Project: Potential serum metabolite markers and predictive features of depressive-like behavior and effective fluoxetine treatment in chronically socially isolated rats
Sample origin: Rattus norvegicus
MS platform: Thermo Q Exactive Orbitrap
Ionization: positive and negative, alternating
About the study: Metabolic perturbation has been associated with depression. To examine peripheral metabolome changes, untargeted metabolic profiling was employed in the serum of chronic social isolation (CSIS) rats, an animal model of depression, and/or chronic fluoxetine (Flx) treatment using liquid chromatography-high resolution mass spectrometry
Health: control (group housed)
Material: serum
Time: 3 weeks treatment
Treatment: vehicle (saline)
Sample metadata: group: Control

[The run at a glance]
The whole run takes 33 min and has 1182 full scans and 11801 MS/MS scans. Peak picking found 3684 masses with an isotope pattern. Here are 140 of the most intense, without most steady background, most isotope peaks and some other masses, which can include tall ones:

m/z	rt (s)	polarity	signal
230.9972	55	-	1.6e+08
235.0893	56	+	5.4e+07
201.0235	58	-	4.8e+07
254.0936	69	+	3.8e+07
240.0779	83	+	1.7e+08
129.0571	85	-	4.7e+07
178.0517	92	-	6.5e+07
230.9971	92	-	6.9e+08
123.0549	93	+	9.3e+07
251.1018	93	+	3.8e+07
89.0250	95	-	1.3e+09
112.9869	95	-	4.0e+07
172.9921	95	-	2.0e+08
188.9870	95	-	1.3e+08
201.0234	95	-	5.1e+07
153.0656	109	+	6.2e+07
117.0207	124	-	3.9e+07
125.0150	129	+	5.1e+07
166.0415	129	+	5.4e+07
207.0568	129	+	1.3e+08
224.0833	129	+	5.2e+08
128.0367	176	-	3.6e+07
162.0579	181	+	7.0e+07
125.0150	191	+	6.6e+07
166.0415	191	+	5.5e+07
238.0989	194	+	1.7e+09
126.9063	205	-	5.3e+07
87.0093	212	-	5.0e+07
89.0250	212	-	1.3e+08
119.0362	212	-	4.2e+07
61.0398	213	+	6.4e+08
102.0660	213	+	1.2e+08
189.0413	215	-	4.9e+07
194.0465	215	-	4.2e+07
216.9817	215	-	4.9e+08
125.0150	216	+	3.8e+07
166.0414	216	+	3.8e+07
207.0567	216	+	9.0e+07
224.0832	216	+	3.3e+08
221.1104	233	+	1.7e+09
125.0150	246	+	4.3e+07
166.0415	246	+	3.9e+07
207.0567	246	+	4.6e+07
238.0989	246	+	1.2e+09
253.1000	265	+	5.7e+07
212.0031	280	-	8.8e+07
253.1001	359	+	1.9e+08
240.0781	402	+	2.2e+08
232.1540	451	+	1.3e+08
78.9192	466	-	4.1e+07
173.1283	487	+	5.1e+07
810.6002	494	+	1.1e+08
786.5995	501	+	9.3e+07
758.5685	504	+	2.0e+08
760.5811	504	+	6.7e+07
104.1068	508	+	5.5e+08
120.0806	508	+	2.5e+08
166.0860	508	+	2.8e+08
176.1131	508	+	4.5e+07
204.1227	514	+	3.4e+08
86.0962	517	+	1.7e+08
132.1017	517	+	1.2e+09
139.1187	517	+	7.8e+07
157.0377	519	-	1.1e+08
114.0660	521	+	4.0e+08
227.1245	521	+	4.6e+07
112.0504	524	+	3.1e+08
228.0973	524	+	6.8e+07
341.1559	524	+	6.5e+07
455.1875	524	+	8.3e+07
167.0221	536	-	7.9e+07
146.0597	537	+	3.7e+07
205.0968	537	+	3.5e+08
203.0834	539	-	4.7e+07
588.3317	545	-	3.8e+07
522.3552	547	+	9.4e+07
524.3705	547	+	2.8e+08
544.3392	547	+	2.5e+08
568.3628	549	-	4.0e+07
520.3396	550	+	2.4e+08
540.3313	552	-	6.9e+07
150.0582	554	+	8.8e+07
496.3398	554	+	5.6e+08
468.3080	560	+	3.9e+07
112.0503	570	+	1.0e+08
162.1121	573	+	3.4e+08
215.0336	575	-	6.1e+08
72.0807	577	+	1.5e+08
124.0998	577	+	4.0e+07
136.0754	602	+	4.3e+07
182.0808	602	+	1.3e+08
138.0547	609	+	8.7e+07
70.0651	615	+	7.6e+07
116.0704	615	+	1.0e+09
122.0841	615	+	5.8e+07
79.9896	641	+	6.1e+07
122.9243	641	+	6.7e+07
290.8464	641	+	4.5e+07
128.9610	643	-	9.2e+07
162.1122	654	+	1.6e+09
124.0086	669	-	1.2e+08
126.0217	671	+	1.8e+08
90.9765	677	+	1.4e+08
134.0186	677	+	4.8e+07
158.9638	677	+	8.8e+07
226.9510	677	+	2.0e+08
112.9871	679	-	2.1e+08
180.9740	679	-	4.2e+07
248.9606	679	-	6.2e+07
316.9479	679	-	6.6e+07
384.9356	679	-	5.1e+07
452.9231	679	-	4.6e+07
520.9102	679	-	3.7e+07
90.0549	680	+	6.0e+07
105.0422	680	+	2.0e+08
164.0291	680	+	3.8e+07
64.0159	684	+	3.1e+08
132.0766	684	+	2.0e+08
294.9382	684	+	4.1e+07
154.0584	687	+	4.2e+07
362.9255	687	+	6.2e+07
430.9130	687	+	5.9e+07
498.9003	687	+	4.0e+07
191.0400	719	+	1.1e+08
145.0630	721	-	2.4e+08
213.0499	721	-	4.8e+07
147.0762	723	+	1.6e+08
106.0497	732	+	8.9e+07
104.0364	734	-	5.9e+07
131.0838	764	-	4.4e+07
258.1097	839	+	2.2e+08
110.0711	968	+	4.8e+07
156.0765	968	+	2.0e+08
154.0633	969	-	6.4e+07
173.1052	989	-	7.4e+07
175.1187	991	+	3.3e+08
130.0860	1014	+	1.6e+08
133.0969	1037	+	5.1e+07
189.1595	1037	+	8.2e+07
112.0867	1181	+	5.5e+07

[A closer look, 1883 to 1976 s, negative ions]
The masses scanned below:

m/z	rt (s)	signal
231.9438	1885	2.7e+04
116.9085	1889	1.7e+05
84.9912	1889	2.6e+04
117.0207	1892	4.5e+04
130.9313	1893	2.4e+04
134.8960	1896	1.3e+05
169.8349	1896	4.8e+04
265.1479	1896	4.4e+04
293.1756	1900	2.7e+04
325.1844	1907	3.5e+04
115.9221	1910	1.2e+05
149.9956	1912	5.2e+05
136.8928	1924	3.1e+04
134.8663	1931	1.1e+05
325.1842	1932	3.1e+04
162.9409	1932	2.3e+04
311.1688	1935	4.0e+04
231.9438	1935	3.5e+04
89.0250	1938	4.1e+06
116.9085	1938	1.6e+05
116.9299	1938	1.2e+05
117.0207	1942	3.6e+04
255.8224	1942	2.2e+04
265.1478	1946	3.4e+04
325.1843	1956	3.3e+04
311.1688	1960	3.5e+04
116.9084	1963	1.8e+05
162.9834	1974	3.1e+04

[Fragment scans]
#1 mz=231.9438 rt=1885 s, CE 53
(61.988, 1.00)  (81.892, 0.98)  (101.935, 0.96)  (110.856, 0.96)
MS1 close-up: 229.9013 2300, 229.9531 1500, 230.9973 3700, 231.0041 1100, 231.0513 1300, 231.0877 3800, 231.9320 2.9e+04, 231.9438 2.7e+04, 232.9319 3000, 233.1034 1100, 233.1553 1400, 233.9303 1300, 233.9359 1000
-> Likely inorganic or metal-containing ion. The spectrum may be mixed.

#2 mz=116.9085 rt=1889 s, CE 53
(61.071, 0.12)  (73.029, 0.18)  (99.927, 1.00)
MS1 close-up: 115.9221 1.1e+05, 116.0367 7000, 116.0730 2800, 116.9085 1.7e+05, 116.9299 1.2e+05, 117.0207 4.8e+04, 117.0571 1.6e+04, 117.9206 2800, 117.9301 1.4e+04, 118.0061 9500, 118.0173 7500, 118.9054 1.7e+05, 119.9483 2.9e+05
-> Likely inorganic or metal-containing ion. A better scan would help confirm this. The spectrum may be mixed.

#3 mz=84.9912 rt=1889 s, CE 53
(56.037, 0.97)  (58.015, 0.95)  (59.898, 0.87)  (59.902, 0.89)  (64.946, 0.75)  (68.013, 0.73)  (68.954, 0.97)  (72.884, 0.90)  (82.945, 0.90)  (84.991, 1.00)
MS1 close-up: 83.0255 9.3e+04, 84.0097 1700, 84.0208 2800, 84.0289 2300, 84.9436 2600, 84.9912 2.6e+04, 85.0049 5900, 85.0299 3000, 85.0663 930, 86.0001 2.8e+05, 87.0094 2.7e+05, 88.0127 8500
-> Likely inorganic or metal-containing ion.

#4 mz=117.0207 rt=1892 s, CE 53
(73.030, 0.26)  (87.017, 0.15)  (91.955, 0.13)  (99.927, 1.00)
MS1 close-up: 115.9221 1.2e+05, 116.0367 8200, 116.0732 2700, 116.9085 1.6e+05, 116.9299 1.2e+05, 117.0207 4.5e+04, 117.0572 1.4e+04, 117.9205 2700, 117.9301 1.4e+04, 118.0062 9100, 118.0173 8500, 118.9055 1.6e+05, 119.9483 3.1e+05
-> Likely inorganic or metal-containing ion. The spectrum may be mixed.

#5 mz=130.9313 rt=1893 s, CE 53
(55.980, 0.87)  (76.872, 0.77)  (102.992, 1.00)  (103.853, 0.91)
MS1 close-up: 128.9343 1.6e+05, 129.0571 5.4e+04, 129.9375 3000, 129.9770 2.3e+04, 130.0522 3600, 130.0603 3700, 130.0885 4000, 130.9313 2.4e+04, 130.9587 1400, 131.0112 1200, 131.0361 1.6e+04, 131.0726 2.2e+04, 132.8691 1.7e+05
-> Likely inorganic or metal-containing ion. The spectrum may be mixed.

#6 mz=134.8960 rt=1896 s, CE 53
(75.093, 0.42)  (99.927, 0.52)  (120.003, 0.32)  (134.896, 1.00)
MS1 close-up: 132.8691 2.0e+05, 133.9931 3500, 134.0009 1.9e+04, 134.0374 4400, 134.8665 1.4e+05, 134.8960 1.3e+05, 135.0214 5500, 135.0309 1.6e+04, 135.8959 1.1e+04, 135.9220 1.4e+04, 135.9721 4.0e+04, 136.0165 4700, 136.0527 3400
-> Likely inorganic or metal-containing ion. A better scan would help confirm this. The spectrum may be mixed.

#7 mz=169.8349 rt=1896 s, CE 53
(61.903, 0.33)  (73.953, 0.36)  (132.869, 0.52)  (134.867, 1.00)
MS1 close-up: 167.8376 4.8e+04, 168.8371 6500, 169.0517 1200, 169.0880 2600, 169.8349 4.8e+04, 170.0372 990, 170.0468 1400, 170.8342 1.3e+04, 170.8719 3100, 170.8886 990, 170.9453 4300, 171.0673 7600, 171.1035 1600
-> Likely inorganic or metal-containing ion.

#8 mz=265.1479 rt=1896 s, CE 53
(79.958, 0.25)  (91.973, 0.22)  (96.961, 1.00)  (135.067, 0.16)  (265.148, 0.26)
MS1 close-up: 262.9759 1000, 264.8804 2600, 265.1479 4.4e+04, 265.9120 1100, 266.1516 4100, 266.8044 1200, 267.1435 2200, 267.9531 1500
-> Tentative composition C12H25O4S-. Class: Organic sulfuric acids and derivatives.
Fragment ions: 96.961 HO4S-; 135.067 C5H11O4-; 265.148 C12H25O4S- precursor

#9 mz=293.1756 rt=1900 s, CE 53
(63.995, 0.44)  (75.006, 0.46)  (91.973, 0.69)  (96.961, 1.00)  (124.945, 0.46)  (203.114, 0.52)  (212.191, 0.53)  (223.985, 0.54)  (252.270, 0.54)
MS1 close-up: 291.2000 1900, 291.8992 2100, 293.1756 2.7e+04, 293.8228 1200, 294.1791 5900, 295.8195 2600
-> Tentative composition C17H25O4-. A better scan would help confirm this. Much of the strong signal is not assigned to this ion.

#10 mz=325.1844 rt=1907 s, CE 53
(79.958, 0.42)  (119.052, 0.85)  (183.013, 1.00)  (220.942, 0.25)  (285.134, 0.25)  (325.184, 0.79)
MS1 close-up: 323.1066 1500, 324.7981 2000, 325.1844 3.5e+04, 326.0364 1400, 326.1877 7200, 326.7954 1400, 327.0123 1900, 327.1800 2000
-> Tentative composition C18H29O3S-.
Fragment ions: 183.013 C8H7O3S-; 325.184 C18H29O3S- precursor

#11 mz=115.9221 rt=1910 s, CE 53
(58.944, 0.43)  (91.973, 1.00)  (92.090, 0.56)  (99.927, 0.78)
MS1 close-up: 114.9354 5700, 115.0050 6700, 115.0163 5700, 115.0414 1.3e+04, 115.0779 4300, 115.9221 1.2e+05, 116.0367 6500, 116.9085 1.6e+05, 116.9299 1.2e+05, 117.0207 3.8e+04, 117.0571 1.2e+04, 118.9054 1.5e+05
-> Likely inorganic or metal-containing ion.

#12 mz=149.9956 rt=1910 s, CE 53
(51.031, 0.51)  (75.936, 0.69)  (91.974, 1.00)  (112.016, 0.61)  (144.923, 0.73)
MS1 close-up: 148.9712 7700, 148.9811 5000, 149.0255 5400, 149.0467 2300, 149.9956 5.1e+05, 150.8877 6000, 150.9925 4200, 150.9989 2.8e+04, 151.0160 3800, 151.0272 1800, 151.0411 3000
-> Likely inorganic or metal-containing ion.

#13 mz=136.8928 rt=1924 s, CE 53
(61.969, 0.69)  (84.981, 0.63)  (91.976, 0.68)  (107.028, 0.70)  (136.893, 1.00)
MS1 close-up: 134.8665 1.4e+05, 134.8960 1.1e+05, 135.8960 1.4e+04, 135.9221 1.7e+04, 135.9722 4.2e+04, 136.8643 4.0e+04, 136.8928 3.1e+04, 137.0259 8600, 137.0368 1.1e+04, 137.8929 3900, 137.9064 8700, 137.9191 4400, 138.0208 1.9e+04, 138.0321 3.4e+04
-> Likely inorganic or metal-containing ion. The spectrum may be mixed.

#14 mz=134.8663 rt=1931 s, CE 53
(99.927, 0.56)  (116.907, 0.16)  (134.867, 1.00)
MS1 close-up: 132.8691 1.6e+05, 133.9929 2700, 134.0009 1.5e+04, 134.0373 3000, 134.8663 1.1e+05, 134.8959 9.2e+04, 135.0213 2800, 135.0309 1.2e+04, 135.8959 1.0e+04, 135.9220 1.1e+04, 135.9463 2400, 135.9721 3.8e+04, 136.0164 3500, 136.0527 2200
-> Likely inorganic or metal-containing ion. A better scan would help confirm this. The spectrum may be mixed.

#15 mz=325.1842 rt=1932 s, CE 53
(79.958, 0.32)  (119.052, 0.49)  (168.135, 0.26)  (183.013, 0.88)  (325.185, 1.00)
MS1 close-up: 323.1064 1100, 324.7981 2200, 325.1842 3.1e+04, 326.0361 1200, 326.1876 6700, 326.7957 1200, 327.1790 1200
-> Likely formula C18H30O3S ([M-H]-, ion C18H29O3S-). Class: Benzene and substituted derivatives.
Fragment ions: 183.013 C8H7O3S-; 325.185 C18H29O3S- precursor

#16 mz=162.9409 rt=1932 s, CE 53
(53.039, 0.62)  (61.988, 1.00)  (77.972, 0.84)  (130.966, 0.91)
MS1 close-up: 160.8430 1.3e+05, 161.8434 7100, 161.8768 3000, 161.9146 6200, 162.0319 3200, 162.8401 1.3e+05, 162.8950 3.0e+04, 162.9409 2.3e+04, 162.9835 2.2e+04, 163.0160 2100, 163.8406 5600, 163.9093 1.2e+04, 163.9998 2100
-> Likely inorganic or metal-containing ion. The spectrum may be mixed.

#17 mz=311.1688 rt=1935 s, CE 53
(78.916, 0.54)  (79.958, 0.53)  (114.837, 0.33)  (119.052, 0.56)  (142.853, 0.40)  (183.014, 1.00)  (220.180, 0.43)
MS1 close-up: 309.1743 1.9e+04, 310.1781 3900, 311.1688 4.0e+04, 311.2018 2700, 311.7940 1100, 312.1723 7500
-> [M-H]- of C17H28O3S; a weak lead is C11-LAS, CCCCCCC(CCCC)c1ccc(S(=O)(=O)O)cc1 or something close to it.

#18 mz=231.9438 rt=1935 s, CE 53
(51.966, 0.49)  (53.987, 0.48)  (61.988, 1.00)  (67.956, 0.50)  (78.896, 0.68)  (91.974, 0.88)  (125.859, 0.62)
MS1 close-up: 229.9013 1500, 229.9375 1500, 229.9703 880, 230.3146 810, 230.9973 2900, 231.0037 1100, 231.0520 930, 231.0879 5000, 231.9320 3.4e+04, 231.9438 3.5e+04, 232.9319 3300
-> Likely inorganic or metal-containing ion.

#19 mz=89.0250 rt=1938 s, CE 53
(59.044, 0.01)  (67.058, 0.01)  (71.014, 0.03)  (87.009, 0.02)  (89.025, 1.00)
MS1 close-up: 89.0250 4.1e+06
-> Likely formula C3H6O3 ([M-H]-, ion C3H5O3-).

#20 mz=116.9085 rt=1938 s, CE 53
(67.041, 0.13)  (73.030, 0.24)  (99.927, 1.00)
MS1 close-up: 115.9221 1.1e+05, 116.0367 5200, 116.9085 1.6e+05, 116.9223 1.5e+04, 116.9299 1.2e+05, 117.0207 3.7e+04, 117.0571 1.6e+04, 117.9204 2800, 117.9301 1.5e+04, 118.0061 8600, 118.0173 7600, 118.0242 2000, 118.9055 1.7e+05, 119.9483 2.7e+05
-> Likely inorganic or metal-containing ion. A better scan would help confirm this. The spectrum may be mixed.

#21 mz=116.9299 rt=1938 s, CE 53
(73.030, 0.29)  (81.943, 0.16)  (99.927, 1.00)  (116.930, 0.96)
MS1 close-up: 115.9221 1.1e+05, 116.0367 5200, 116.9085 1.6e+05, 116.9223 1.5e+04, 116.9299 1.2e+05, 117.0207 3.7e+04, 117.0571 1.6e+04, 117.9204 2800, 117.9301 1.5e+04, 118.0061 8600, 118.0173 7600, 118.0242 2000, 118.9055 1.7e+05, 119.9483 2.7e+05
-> Likely inorganic or metal-containing ion. A better scan would help confirm this. The spectrum may be mixed.

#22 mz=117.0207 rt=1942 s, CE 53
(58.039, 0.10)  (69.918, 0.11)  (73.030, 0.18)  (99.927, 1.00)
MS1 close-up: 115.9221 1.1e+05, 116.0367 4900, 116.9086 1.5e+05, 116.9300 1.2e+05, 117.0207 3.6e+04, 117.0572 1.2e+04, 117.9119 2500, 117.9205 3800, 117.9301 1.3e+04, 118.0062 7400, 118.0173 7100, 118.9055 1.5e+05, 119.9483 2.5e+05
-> Likely inorganic or metal-containing ion. The spectrum may be mixed.

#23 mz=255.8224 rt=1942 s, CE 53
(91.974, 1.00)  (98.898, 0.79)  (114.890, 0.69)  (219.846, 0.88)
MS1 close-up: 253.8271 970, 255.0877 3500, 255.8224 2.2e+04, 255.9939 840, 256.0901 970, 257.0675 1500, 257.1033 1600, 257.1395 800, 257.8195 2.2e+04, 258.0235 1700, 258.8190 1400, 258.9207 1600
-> Likely inorganic or metal-containing ion.

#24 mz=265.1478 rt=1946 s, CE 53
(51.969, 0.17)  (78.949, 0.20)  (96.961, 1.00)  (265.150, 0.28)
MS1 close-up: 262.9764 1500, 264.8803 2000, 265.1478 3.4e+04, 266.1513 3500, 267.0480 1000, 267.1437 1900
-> Likely formula C12H26O4S ([M-H]-, ion C12H25O4S-). Class: Organic sulfuric acids and derivatives.
Fragment ions: 96.961 HO4S-; 265.150 C12H25O4S- precursor

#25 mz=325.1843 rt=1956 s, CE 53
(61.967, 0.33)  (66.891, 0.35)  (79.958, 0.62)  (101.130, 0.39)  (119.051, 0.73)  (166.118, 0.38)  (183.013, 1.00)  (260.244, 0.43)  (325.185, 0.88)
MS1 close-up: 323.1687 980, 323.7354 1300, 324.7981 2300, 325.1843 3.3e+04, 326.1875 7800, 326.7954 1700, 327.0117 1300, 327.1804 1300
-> Tentative composition C18H29O3S-.
Fragment ions: 119.051 C8H7O-; 183.013 C8H7O3S-; 325.185 C18H29O3S- precursor

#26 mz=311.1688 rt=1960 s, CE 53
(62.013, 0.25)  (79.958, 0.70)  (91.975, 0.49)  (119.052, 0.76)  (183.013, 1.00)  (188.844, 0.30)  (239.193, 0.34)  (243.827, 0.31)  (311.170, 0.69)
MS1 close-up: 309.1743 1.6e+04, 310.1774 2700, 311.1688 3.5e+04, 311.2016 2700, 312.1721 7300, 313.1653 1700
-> Likely formula C17H28O3S ([M-H]-, ion C17H27O3S-). Class: Benzene and substituted derivatives.
Ranked candidates for C17H28O3S [M-H]-: 4-undecan-3-ylbenzenesulfonic acid, CCCCCCCCC(CC)c1ccc(S(=O)(=O)O)cc1: 0.06; 4-undecylbenzenesulfonic acid, CCCCCCCCCCCc1ccc(S(=O)(=O)O)cc1: 0.04; 4-undecan-6-ylbenzenesulfonic acid, CCCCCC(CCCCC)c1ccc(S(=O)(=O)O)cc1: 0.03; 4-undecan-4-ylbenzenesulfonic acid, CCCCCCCC(CCC)c1ccc(S(=O)(=O)O)cc1 (in silico): 0.03; not listed: 0.84
Fragment ions: 119.052 C8H7O-; 183.013 C8H7O3S-; 311.170 C17H27O3S- precursor

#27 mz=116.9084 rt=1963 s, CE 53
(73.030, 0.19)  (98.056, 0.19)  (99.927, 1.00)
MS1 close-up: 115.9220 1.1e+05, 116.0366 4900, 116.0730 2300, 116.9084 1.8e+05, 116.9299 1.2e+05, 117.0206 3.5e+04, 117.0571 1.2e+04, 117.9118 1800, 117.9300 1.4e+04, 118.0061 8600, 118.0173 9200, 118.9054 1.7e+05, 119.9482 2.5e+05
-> Likely inorganic or metal-containing ion. A better scan would help confirm this. The spectrum may be mixed.

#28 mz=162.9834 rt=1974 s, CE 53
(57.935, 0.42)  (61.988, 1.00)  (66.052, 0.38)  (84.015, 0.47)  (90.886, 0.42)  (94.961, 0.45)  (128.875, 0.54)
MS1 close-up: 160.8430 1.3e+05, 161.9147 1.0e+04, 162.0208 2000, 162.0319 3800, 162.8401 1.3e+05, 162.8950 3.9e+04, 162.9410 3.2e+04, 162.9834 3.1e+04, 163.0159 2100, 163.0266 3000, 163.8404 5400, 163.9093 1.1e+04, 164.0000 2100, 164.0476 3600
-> Likely inorganic or metal-containing ion. The spectrum may be mixed.

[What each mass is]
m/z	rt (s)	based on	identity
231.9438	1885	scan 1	probably an inorganic or metal-containing ion
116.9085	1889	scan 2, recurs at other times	probably an inorganic or metal-containing ion (perhaps background, or a peak's tail)
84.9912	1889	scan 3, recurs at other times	probably an inorganic or metal-containing ion (perhaps background, or a peak's tail)
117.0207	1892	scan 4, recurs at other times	probably an inorganic or metal-containing ion (perhaps background, or a peak's tail)
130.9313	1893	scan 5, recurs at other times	probably an inorganic or metal-containing ion (perhaps background, or a peak's tail)
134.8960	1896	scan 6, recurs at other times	probably an inorganic or metal-containing ion (perhaps background, or a peak's tail)
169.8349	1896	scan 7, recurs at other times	probably an inorganic or metal-containing ion (perhaps background, or a peak's tail)
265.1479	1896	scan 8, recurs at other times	tentatively C12H25O4S- (perhaps background, or a peak's tail)
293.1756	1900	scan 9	tentatively C17H25O4- (the spectrum may be mixed)
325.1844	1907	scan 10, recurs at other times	tentatively C18H29O3S- (perhaps background, or a peak's tail)
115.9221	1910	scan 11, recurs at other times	probably an inorganic or metal-containing ion (perhaps background, or a peak's tail)
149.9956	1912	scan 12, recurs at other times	probably an inorganic or metal-containing ion (perhaps background, or a peak's tail)
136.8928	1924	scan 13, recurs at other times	probably an inorganic or metal-containing ion (perhaps background, or a peak's tail)
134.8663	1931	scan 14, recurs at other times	probably an inorganic or metal-containing ion (perhaps background, or a peak's tail)
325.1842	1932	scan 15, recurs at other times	probably C18H30O3S [M-H]- (perhaps background, or a peak's tail)
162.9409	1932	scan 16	probably an inorganic or metal-containing ion
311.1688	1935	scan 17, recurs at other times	tentatively C11-LAS or an isomer, C17H28O3S [M-H]-, usually a lab contaminant (perhaps background, or a peak's tail)
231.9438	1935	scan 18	probably an inorganic or metal-containing ion
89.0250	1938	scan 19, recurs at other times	probably C3H6O3 [M-H]- (perhaps background, or a peak's tail)
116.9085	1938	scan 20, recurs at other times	probably an inorganic or metal-containing ion (perhaps background, or a peak's tail)
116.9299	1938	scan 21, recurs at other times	probably an inorganic or metal-containing ion (perhaps background, or a peak's tail)
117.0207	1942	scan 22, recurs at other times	probably an inorganic or metal-containing ion (perhaps background, or a peak's tail)
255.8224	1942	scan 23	probably an inorganic or metal-containing ion
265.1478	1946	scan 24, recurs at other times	probably C12H26O4S [M-H]- (perhaps background, or a peak's tail)
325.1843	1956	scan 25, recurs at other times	tentatively C18H29O3S- (perhaps background, or a peak's tail)
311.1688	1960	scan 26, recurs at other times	probably C17H28O3S [M-H]- (perhaps background, or a peak's tail)
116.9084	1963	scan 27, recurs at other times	probably an inorganic or metal-containing ion (perhaps background, or a peak's tail)
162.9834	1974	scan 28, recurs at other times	probably an inorganic or metal-containing ion (perhaps background, or a peak's tail)